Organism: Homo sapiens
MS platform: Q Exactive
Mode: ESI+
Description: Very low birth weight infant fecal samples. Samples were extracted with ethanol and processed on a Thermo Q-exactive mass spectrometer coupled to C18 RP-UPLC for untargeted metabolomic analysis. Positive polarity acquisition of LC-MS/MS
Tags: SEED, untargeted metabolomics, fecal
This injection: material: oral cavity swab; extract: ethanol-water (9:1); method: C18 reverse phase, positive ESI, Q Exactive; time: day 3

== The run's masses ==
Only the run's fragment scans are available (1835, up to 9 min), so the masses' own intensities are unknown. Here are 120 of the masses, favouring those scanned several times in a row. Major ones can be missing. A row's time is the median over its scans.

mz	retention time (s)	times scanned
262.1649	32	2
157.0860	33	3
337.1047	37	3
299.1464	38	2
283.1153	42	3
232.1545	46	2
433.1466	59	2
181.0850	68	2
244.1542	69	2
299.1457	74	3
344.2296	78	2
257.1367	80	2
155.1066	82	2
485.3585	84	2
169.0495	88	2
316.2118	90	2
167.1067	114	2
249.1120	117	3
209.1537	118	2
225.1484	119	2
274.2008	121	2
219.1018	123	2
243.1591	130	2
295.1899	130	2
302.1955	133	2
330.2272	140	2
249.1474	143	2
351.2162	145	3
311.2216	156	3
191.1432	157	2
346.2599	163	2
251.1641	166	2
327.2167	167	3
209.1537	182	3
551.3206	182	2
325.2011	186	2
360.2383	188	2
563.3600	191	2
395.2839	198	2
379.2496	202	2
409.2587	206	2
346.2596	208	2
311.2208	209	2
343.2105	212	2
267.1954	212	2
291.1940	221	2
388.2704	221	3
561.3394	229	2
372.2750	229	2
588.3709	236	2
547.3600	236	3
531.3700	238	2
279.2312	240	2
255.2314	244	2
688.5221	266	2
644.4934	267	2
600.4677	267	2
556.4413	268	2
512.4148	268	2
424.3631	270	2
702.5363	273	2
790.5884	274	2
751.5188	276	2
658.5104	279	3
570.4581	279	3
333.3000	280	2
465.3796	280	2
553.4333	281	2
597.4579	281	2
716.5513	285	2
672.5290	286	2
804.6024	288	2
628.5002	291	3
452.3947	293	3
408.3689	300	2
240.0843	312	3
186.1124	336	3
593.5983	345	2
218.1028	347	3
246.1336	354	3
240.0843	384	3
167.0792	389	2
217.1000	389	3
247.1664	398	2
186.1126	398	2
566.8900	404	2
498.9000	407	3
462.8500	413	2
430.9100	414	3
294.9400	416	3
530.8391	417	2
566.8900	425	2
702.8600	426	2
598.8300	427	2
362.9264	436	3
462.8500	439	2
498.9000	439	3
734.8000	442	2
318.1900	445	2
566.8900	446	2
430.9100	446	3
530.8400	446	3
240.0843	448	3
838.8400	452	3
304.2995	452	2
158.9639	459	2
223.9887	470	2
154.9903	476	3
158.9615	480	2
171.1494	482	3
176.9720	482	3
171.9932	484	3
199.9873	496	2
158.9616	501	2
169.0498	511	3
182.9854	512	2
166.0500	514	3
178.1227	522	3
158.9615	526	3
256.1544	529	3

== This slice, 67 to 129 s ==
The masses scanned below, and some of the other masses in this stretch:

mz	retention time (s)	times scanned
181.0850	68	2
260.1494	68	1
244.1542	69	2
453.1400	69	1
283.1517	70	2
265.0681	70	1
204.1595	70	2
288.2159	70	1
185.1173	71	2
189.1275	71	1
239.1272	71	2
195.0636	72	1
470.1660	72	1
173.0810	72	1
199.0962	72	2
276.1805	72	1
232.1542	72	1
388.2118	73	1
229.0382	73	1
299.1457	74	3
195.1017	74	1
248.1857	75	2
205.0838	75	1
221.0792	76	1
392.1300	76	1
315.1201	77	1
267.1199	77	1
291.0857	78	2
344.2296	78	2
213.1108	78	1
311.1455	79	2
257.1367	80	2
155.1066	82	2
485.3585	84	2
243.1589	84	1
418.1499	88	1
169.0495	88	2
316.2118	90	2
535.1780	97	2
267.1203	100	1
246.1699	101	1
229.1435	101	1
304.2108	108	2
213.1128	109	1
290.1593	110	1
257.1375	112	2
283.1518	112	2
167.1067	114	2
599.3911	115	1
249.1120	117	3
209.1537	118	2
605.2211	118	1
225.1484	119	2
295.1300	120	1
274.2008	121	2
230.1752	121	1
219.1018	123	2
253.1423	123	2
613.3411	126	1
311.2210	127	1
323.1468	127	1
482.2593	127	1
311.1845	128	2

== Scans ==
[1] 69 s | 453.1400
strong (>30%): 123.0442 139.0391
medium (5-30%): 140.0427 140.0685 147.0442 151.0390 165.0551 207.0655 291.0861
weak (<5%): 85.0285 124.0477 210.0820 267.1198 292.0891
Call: Tentatively Catechin 7-O-glucopyranoside, OCC1OC(Oc2cc(O)c3c(c2)OC(c2ccc(O)c(O)c2)C(O)C3)C(O)C(O)C1O or a related isomer (C21H24O11, [M+H]+). Class: Flavonoids.
Peaks:
  85.0285 C4H5O2+
  123.0442 C7H7O2+
  139.0391 C7H7O3+
  147.0442 C9H7O2+
  151.0390 C8H7O3+
  165.0551 C9H9O3+
  207.0655 C11H11O4+
  291.0861 C15H15O6+

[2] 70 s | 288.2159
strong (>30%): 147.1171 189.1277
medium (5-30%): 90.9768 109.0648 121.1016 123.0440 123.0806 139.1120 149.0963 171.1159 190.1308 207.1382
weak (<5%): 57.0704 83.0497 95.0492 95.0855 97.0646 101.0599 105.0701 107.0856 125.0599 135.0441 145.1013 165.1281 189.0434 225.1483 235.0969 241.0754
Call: Best ion formula, uncertain: C15H30NO4+. This scan alone may not settle the call.
Peaks:
  95.0855 C7H11+
  97.0646 C6H9O+
  105.0701 C8H9+
  107.0856 C8H11+
  109.0648 C7H9O+
  121.1016 C9H13+
  123.0440 C7H7O2+
  125.0599 C7H9O2+
  139.1120 C9H15O+
  145.1013 C11H13+
  147.1171 C11H15+
  149.0963 C10H13O+
  171.1159 C13H15+
  189.1277 C13H17O+
  207.1382 C13H19O2+

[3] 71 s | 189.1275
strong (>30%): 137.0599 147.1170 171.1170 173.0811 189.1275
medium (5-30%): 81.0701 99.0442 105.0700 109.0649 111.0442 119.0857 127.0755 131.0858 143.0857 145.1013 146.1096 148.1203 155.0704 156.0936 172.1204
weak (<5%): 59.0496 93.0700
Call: Best ion formula, uncertain: C13H17O+.
Peaks:
  81.0701 C6H9+
  105.0700 C8H9+
  109.0649 C7H9O+
  119.0857 C9H11+
  131.0858 C10H11+
  143.0857 C11H11+
  145.1013 C11H13+
  147.1170 C11H15+
  171.1170 C13H15+
  189.1275 C13H17O+ (precursor)

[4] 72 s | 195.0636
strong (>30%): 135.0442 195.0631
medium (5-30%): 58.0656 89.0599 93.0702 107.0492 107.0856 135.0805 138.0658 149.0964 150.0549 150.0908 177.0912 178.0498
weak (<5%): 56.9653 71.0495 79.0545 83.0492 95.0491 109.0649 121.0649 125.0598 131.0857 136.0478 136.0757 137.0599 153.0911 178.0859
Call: By mass alone: 107.0856 C8H11+, 93.0702 C7H9+, 89.0599 C4H9O2+, 79.0545 C6H7+, 58.0656 C3H8N+. Often a marker: 89.0599 (polyethylene glycol unit); isomers are possible.

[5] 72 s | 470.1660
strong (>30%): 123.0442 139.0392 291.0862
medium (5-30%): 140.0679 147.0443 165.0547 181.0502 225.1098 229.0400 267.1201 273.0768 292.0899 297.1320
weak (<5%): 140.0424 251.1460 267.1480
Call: Appears at about the same time as scan 1, and the two masses fit one molecule, C21H24O11, as [M+H]+ there and [M+NH4]+ here. Tentatively Catechin 7-O-glucopyranoside, OCC1OC(Oc2cc(O)c3c(c2)OC(c2ccc(O)c(O)c2)C(O)C3)C(O)C(O)C1O or a related isomer (C21H24O11, [M+NH4]+). Class: Flavonoids. This scan alone may not settle the call.
Candidates for C21H24O11 [M+NH4]+, with the chance of each:
  35% Catechin 7-O-glucopyranoside, OCC1OC(Oc2cc(O)c3c(c2)OC(c2ccc(O)c(O)c2)C(O)C3)C(O)C(O)C1O
  9% Catechin 3-O-glucose, OCC1OC(OC2Cc3c(O)cc(O)cc3OC2c2ccc(O)c(O)c2)C(O)C(O)C1O
  9% Catechin-5-O-glucoside, OCC1OC(Oc2cc(O)cc3c2CC(O)C(c2ccc(O)c(O)c2)O3)C(O)C(O)C1O
  3% Catechin 3'-glucoside, OCC1OC(Oc2cc(C3Oc4cc(O)cc(O)c4CC3O)ccc2O)C(O)C(O)C1O
  3% Catechin 4'-O-glucopyranoside, OCC1OC(Oc2ccc(C3Oc4cc(O)cc(O)c4CC3O)cc2O)C(O)C(O)C1O
  41% not listed
Peaks:
  123.0442 C7H7O2+
  139.0392 C7H7O3+
  147.0443 C9H7O2+
  165.0547 C9H9O3+
  181.0502 C9H9O4+
  273.0768 C15H13O5+
  291.0862 C15H15O6+
  297.1320 C15H21O6+

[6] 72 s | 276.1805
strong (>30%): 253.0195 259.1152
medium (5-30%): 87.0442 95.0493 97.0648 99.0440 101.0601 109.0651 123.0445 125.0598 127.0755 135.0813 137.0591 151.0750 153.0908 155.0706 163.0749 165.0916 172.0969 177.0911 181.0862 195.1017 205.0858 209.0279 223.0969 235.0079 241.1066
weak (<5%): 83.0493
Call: Best ion formula, uncertain: C13H26NO5+. Another ion of the same compound would help confirm this. Some main peaks are unassigned, so the spectrum may be mixed.

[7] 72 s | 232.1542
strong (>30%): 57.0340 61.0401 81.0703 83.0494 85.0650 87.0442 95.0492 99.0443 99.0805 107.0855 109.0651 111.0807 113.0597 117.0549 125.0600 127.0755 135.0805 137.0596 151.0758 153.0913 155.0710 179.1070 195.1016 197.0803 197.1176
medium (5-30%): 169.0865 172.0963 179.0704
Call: Best ion formula, uncertain: C11H22NO4+.
Peaks:
  57.0340 C3H5O+
  81.0703 C6H9+
  83.0494 C5H7O+
  85.0650 C5H9O+
  87.0442 C4H7O2+
  95.0492 C6H7O+
  99.0443 C5H7O2+
  99.0805 C6H11O+
  107.0855 C8H11+
  109.0651 C7H9O+
  111.0807 C7H11O+
  113.0597 C6H9O2+
  117.0549 C5H9O3+
  125.0600 C7H9O2+
  127.0755 C7H11O2+
  135.0805 C9H11O+
  137.0596 C8H9O2+
  151.0758 C9H11O2+
  153.0913 C9H13O2+
  155.0710 C8H11O3+
  169.0865 C9H13O3+
  172.0963 C8H14NO3+
  179.1070 C11H15O2+
  197.1176 C11H17O3+

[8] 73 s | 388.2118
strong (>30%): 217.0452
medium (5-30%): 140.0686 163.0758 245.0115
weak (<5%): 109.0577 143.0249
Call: Best ion formula, uncertain: C22H30NO5+. Some main peaks are unassigned, so the spectrum may be mixed.

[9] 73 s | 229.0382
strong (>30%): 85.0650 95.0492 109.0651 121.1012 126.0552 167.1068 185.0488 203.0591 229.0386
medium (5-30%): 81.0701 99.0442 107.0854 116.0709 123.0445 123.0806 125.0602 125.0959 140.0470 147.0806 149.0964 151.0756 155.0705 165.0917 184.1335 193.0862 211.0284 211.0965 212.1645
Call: Losses from the precursor: H2O to 211.0284, CO2 to 185.0488. By mass alone: 81.0701 C6H9+.

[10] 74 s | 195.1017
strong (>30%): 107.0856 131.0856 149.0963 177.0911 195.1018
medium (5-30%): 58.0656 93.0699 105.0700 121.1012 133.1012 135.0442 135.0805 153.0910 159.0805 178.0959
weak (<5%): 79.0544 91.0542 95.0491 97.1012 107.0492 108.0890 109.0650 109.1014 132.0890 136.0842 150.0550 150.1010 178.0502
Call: C11H15O3+; most likely C11H14O3 as [M+H]+. No structure assigned.
Candidates for C11H14O3 [M+H]+, with the chance of each:
  19% Galiellalactone, CC1C=C2C(=O)OC3CCC(C1)C23O
  6% Dehydrololiolide, (R)-, CC1(C)CC(=O)CC2(C)OC(=O)C=C12
  4% 4a,5-dimethyl-4,5,6,7-tetrahydroisochromene-1,3-dione, CC1CCC=C2C(=O)OC(=O)CC21C
  3% 8-methyl-2-oxatricyclo[6.3.0.01,5]undecane-3,9-dione, CC12CCC3CC(=O)OC31CCC2=O
  68% not listed
Peaks:
  79.0544 C6H7+
  91.0542 C7H7+
  93.0699 C7H9+
  95.0491 C6H7O+
  97.1012 C7H13+
  105.0700 C8H9+
  107.0492 C7H7O+
  107.0856 C8H11+
  109.0650 C7H9O+
  109.1014 C8H13+
  121.1012 C9H13+
  131.0856 C10H11+
  133.1012 C10H13+
  135.0442 C8H7O2+
  135.0805 C9H11O+
  149.0963 C10H13O+
  153.0910 C9H13O2+
  159.0805 C11H11O+
  177.0911 C11H13O2+
  195.1018 C11H15O3+ (precursor)

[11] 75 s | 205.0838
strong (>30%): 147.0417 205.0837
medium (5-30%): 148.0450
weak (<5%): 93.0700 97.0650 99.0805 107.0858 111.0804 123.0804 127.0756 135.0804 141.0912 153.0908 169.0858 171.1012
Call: Best ion formula, uncertain: C10H14NaO3+.
Peaks:
  93.0700 C7H9+
  147.0417 C7H8NaO2+
  205.0837 C10H14NaO3+ (precursor)

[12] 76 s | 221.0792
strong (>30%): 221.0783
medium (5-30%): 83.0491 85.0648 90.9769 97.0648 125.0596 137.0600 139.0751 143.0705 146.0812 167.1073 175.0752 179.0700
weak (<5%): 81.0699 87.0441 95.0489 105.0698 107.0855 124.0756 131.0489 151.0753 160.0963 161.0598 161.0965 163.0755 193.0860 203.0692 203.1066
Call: Best ion formula, uncertain: C10H14NaO4+.
Candidates for C10H14O4 [M+Na]+, with the chance of each:
  10% 3,4-diacetylhexane-2,5-dione, CC(=O)C(C(C)=O)C(C(C)=O)C(C)=O
  90% not listed
Peaks:
  81.0699 C6H9+
  83.0491 C5H7O+
  85.0648 C5H9O+
  87.0441 C4H7O2+
  95.0489 C6H7O+
  97.0648 C6H9O+
  105.0698 C8H9+
  107.0855 C8H11+
  125.0596 C7H9O2+
  131.0489 C9H7O+
  137.0600 C8H9O2+
  139.0751 C8H11O2+
  143.0705 C7H11O3+
  151.0753 C9H11O2+
  161.0598 C10H9O2+
  163.0755 C10H11O2+
  179.0700 C10H11O3+
  203.0692 C10H12NaO3+
  221.0783 C10H14NaO4+ (precursor)

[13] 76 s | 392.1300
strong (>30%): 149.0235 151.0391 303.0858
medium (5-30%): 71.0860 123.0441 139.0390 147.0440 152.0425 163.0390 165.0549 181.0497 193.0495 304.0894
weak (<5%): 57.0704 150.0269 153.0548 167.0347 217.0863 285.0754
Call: C19H22NO8+; most likely C19H18O8 as [M+NH4]+. No structure assigned.
Peaks:
  71.0860 C5H11+
  123.0441 C7H7O2+
  139.0390 C7H7O3+
  147.0440 C9H7O2+
  149.0235 C8H5O3+
  151.0391 C8H7O3+
  163.0390 C9H7O3+
  165.0549 C9H9O3+
  181.0497 C9H9O4+
  193.0495 C10H9O4+
  303.0858 C16H15O6+

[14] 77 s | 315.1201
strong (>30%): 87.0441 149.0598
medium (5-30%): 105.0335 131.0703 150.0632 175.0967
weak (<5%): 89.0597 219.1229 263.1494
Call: By mass alone: 87.0441 C4H7O2+. Formula candidates: C13H19N2O7+, score 0.17.

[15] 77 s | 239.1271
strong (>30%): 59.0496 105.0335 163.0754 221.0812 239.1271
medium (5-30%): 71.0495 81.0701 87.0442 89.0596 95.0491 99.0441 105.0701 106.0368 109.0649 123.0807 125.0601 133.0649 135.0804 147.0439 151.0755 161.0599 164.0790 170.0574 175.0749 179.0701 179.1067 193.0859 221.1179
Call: C13H19O4+; most likely C13H18O4 as [M+H]+. No structure assigned.
Peaks:
  59.0496 C3H7O+
  71.0495 C4H7O+
  81.0701 C6H9+
  87.0442 C4H7O2+
  89.0596 C4H9O2+
  95.0491 C6H7O+
  99.0441 C5H7O2+
  105.0335 C7H5O+
  105.0701 C8H9+
  109.0649 C7H9O+
  125.0601 C7H9O2+
  133.0649 C9H9O+
  135.0804 C9H11O+
  151.0755 C9H11O2+
  161.0599 C10H9O2+
  163.0754 C10H11O2+
  175.0749 C11H11O2+
  179.0701 C10H11O3+
  179.1067 C11H15O2+
  193.0859 C11H13O3+
  221.1179 C13H17O3+
  239.1271 C13H19O4+ (precursor)

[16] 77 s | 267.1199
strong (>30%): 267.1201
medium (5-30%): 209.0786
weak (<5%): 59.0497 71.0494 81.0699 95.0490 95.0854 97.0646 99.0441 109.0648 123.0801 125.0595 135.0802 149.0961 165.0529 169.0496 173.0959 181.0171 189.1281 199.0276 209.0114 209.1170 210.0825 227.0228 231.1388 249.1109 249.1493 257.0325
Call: C12H20NaO5+; most likely C12H20O5 as [M+Na]+. No structure assigned. This scan alone may not settle the call.
Peaks:
  59.0497 C3H7O+
  71.0494 C4H7O+
  81.0699 C6H9+
  95.0490 C6H7O+
  95.0854 C7H11+
  97.0646 C6H9O+
  99.0441 C5H7O2+
  109.0648 C7H9O+
  125.0595 C7H9O2+
  135.0802 C9H11O+
  149.0961 C10H13O+
  165.0529 C7H10NaO3+
  169.0496 C8H9O4+
  173.0959 C12H13O+
  209.0786 C9H14NaO4+
  209.1170 C12H17O3+
  249.1109 C12H18NaO4+
  267.1201 C12H20NaO5+ (precursor)

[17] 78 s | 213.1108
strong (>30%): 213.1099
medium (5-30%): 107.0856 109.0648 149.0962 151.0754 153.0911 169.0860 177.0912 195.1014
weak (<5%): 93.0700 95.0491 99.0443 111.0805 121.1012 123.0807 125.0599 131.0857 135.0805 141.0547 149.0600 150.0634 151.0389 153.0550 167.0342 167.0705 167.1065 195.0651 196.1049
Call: Losses from the precursor: H2O to 195.1014, CH2O2 to 167.1065, C2H4O2 to 153.0911, CH2O2 + H2O to 149.0962. Formula candidates: C11H17O4+, score 0.78. Assuming C11H17O4+: assigned product ions: 195.1014 C11H15O3+, 177.0912 C11H13O2+, 169.0860 C9H13O3+, 167.1065 C10H15O2+, 167.0705 C9H11O3+, 153.0911 C9H13O2+, 153.0550 C8H9O3+, 151.0754 C9H11O2+, 151.0389 C8H7O3+, 149.0962 C10H13O+, 149.0600 C9H9O2+, 141.0547 C7H9O3+, 135.0805 C9H11O+, 131.0857 C10H11+, 125.0599 C7H9O2+, 121.1012 C9H13+, 111.0805 C7H11O+, 109.0648 C7H9O+, 107.0856 C8H11+, 99.0443 C5H7O2+, 95.0491 C6H7O+, 93.0700 C7H9+.

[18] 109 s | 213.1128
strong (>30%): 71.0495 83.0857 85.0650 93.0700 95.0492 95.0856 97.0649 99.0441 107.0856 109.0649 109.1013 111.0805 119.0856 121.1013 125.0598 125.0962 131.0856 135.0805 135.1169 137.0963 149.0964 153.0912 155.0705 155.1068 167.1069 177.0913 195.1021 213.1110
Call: Ion formula C11H17O4+; adduct and structure open.
Peaks:
  71.0495 C4H7O+
  83.0857 C6H11+
  85.0650 C5H9O+
  93.0700 C7H9+
  95.0492 C6H7O+
  95.0856 C7H11+
  97.0649 C6H9O+
  99.0441 C5H7O2+
  107.0856 C8H11+
  109.0649 C7H9O+
  109.1013 C8H13+
  111.0805 C7H11O+
  119.0856 C9H11+
  121.1013 C9H13+
  125.0598 C7H9O2+
  125.0962 C8H13O+
  131.0856 C10H11+
  135.0805 C9H11O+
  135.1169 C10H15+
  137.0963 C9H13O+
  149.0964 C10H13O+
  153.0912 C9H13O2+
  155.0705 C8H11O3+
  155.1068 C9H15O2+
  167.1069 C10H15O2+
  177.0913 C11H13O2+
  195.1021 C11H15O3+
  213.1110 C11H17O4+ (precursor)

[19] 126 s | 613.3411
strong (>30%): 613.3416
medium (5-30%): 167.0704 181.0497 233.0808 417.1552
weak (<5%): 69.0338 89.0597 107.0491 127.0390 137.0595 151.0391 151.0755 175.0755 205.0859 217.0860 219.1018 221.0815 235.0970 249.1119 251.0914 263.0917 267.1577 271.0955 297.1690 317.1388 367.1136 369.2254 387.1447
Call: HO-PEG13-OH, OCCOCCOCCOCCOCCOCCOCCOCCOCCOCCOCCOCCOCCO; C26H54O14, [M+Na]+. No standard was run. Class: Organooxygen compounds. Another ion of the same compound would help confirm this.
Peaks:
  69.0338 C4H5O+
  89.0597 C4H9O2+
  107.0491 C7H7O+
  127.0390 C6H7O3+
  137.0595 C8H9O2+
  151.0391 C8H7O3+
  151.0755 C9H11O2+
  167.0704 C9H11O3+
  175.0755 C11H11O2+
  181.0497 C9H9O4+
  205.0859 C12H13O3+
  217.0860 C13H13O3+
  219.1018 C13H15O3+
  221.0815 C12H13O4+
  233.0808 C13H13O4+
  235.0970 C13H15O4+
  263.0917 C14H15O5+
  613.3416 C26H54NaO14+ (precursor)

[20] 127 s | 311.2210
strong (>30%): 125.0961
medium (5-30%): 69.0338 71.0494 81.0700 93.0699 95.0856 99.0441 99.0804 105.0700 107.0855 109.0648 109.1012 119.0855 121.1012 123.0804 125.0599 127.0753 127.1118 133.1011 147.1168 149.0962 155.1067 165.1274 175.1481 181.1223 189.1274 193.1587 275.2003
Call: Ion formula C18H31O4+; adduct and structure open.
Peaks:
  69.0338 C4H5O+
  71.0494 C4H7O+
  81.0700 C6H9+
  93.0699 C7H9+
  95.0856 C7H11+
  99.0441 C5H7O2+
  99.0804 C6H11O+
  105.0700 C8H9+
  107.0855 C8H11+
  109.0648 C7H9O+
  109.1012 C8H13+
  119.0855 C9H11+
  121.1012 C9H13+
  125.0599 C7H9O2+
  125.0961 C8H13O+
  127.0753 C7H11O2+
  127.1118 C8H15O+
  133.1011 C10H13+
  147.1168 C11H15+
  149.0962 C10H13O+
  155.1067 C9H15O2+
  165.1274 C11H17O+
  175.1481 C13H19+
  181.1223 C11H17O2+
  193.1587 C13H21O+
  275.2003 C18H27O2+

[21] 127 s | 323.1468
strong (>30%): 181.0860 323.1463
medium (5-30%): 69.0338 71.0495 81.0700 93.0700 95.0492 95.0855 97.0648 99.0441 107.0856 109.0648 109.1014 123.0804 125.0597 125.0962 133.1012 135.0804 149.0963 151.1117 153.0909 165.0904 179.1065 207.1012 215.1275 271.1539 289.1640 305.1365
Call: C15H24NaO6+; most likely C15H24O6 as [M+Na]+. No structure assigned.
Peaks:
  69.0338 C4H5O+
  71.0495 C4H7O+
  81.0700 C6H9+
  93.0700 C7H9+
  95.0492 C6H7O+
  95.0855 C7H11+
  97.0648 C6H9O+
  99.0441 C5H7O2+
  107.0856 C8H11+
  109.0648 C7H9O+
  109.1014 C8H13+
  125.0597 C7H9O2+
  125.0962 C8H13O+
  133.1012 C10H13+
  135.0804 C9H11O+
  149.0963 C10H13O+
  151.1117 C10H15O+
  153.0909 C9H13O2+
  165.0904 C10H13O2+
  179.1065 C11H15O2+
  181.0860 C10H13O3+
  305.1365 C15H22NaO5+
  323.1463 C15H24NaO6+ (precursor)

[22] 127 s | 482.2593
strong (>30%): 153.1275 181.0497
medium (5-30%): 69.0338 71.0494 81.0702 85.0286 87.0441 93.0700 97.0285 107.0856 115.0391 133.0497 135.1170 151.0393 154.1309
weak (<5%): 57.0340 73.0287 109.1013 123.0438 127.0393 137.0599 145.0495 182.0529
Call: C21H40NO11+; most likely C21H36O11 as [M+NH4]+. No structure assigned.
Candidates for C21H36O11 [M+NH4]+, with the chance of each:
  13% C=CC1(C)CCC(C(C)(C)OC2OC(COC3OCC(O)(CO)C3O)C(O)C(O)C2O)O1
  4% CC1(C)C2CCC(O)(COC3OC(COC4OCC(O)(CO)C4O)C(O)C(O)C3O)C1C2
  4% CC1(C)OC2(C)CCC1CC2OC1OC(COC2OCC(O)(CO)C2O)C(O)C(O)C1O
  4% Linalool oxide D 3-[apiosyl-(1->6)-glucoside], C=CC1(C)CCC(OC2OC(COC3OCC(O)(CO)C3O)C(O)C(O)C2O)C(C)(C)O1
  75% not listed
Peaks:
  69.0338 C4H5O+
  71.0494 C4H7O+
  81.0702 C6H9+
  85.0286 C4H5O2+
  87.0441 C4H7O2+
  93.0700 C7H9+
  97.0285 C5H5O2+
  107.0856 C8H11+
  115.0391 C5H7O3+
  133.0497 C5H9O4+
  135.1170 C10H15+
  137.0599 C8H9O2+
  151.0393 C8H7O3+
  153.1275 C10H17O+
  181.0497 C9H9O4+

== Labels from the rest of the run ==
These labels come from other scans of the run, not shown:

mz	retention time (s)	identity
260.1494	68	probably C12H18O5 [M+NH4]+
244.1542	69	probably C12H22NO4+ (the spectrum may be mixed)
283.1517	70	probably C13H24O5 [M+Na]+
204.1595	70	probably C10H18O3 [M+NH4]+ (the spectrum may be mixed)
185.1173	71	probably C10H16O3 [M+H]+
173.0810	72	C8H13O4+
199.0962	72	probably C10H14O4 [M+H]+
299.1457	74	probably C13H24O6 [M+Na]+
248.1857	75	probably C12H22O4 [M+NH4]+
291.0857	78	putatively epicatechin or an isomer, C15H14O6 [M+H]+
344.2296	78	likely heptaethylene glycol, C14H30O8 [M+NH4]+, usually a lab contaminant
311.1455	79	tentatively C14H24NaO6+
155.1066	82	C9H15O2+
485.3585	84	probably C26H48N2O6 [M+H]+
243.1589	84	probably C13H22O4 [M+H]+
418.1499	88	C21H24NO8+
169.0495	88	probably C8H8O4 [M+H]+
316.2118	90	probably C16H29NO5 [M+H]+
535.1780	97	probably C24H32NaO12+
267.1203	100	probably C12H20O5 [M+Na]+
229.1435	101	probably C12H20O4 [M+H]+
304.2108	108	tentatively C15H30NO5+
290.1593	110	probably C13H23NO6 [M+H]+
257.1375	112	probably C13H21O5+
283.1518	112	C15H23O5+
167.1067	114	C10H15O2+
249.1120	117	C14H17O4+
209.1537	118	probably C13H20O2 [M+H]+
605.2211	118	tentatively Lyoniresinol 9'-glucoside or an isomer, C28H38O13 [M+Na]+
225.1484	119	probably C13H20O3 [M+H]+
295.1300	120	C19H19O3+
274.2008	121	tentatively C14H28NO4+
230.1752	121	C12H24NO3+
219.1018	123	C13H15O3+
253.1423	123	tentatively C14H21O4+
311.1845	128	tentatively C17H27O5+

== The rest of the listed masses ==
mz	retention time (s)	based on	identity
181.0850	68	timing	probably [M+H-H2O]+ of the molecule that gives 199.0962 (C10H14O4)
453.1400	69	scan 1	tentatively Catechin 7-O-glucopyranoside or an isomer, C21H24O11 [M+H]+
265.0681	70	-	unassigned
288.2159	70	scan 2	tentatively C15H30NO4+
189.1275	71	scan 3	tentatively C13H17O+
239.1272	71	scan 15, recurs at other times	probably C13H18O4 [M+H]+ (perhaps background, or a peak's tail)
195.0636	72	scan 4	unassigned
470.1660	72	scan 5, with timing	probably [M+NH4]+ of the molecule that gives 453.1400 (tentatively Catechin 7-O-glucopyranoside or an isomer)
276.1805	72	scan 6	tentatively C13H26NO5+ (the spectrum may be mixed)
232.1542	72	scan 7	tentatively C11H22NO4+
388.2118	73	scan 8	tentatively C22H30NO5+ (the spectrum may be mixed)
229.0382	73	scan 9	unassigned
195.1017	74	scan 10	probably C11H14O3 [M+H]+
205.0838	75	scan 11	tentatively C10H14NaO3+
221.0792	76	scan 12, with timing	probably [M+Na]+ of the molecule that gives 199.0962 (C10H14O4)
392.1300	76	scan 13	probably C19H18O8 [M+NH4]+
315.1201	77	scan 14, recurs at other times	unassigned (perhaps background, or a peak's tail)
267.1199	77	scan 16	probably C12H20O5 [M+Na]+
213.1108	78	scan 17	unassigned
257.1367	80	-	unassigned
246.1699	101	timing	probably [M+NH4]+ of the molecule that gives 229.1435 (C12H20O4)
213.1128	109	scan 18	C11H17O4+
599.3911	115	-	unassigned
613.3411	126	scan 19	likely HO-PEG13-OH, C26H54O14 [M+Na]+, usually a lab contaminant
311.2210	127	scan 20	C18H31O4+
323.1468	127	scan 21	probably C15H24O6 [M+Na]+
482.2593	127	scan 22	probably C21H36O11 [M+NH4]+

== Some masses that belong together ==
- At 69 s, 2 masses probably come from one molecule, tentatively Catechin 7-O-glucopyranoside or an isomer (C21H24O11): 453.1400 [M+H]+ and 470.1660 [M+NH4]+.
- At 72 s, 3 masses probably come from one molecule, C10H14O4: 199.0962 [M+H]+, 221.0792 [M+Na]+ and 181.0850 [M+H-H2O]+.
- At 101 s, 2 masses probably come from one molecule, C12H20O4: 229.1435 [M+H]+ and 246.1699 [M+NH4]+.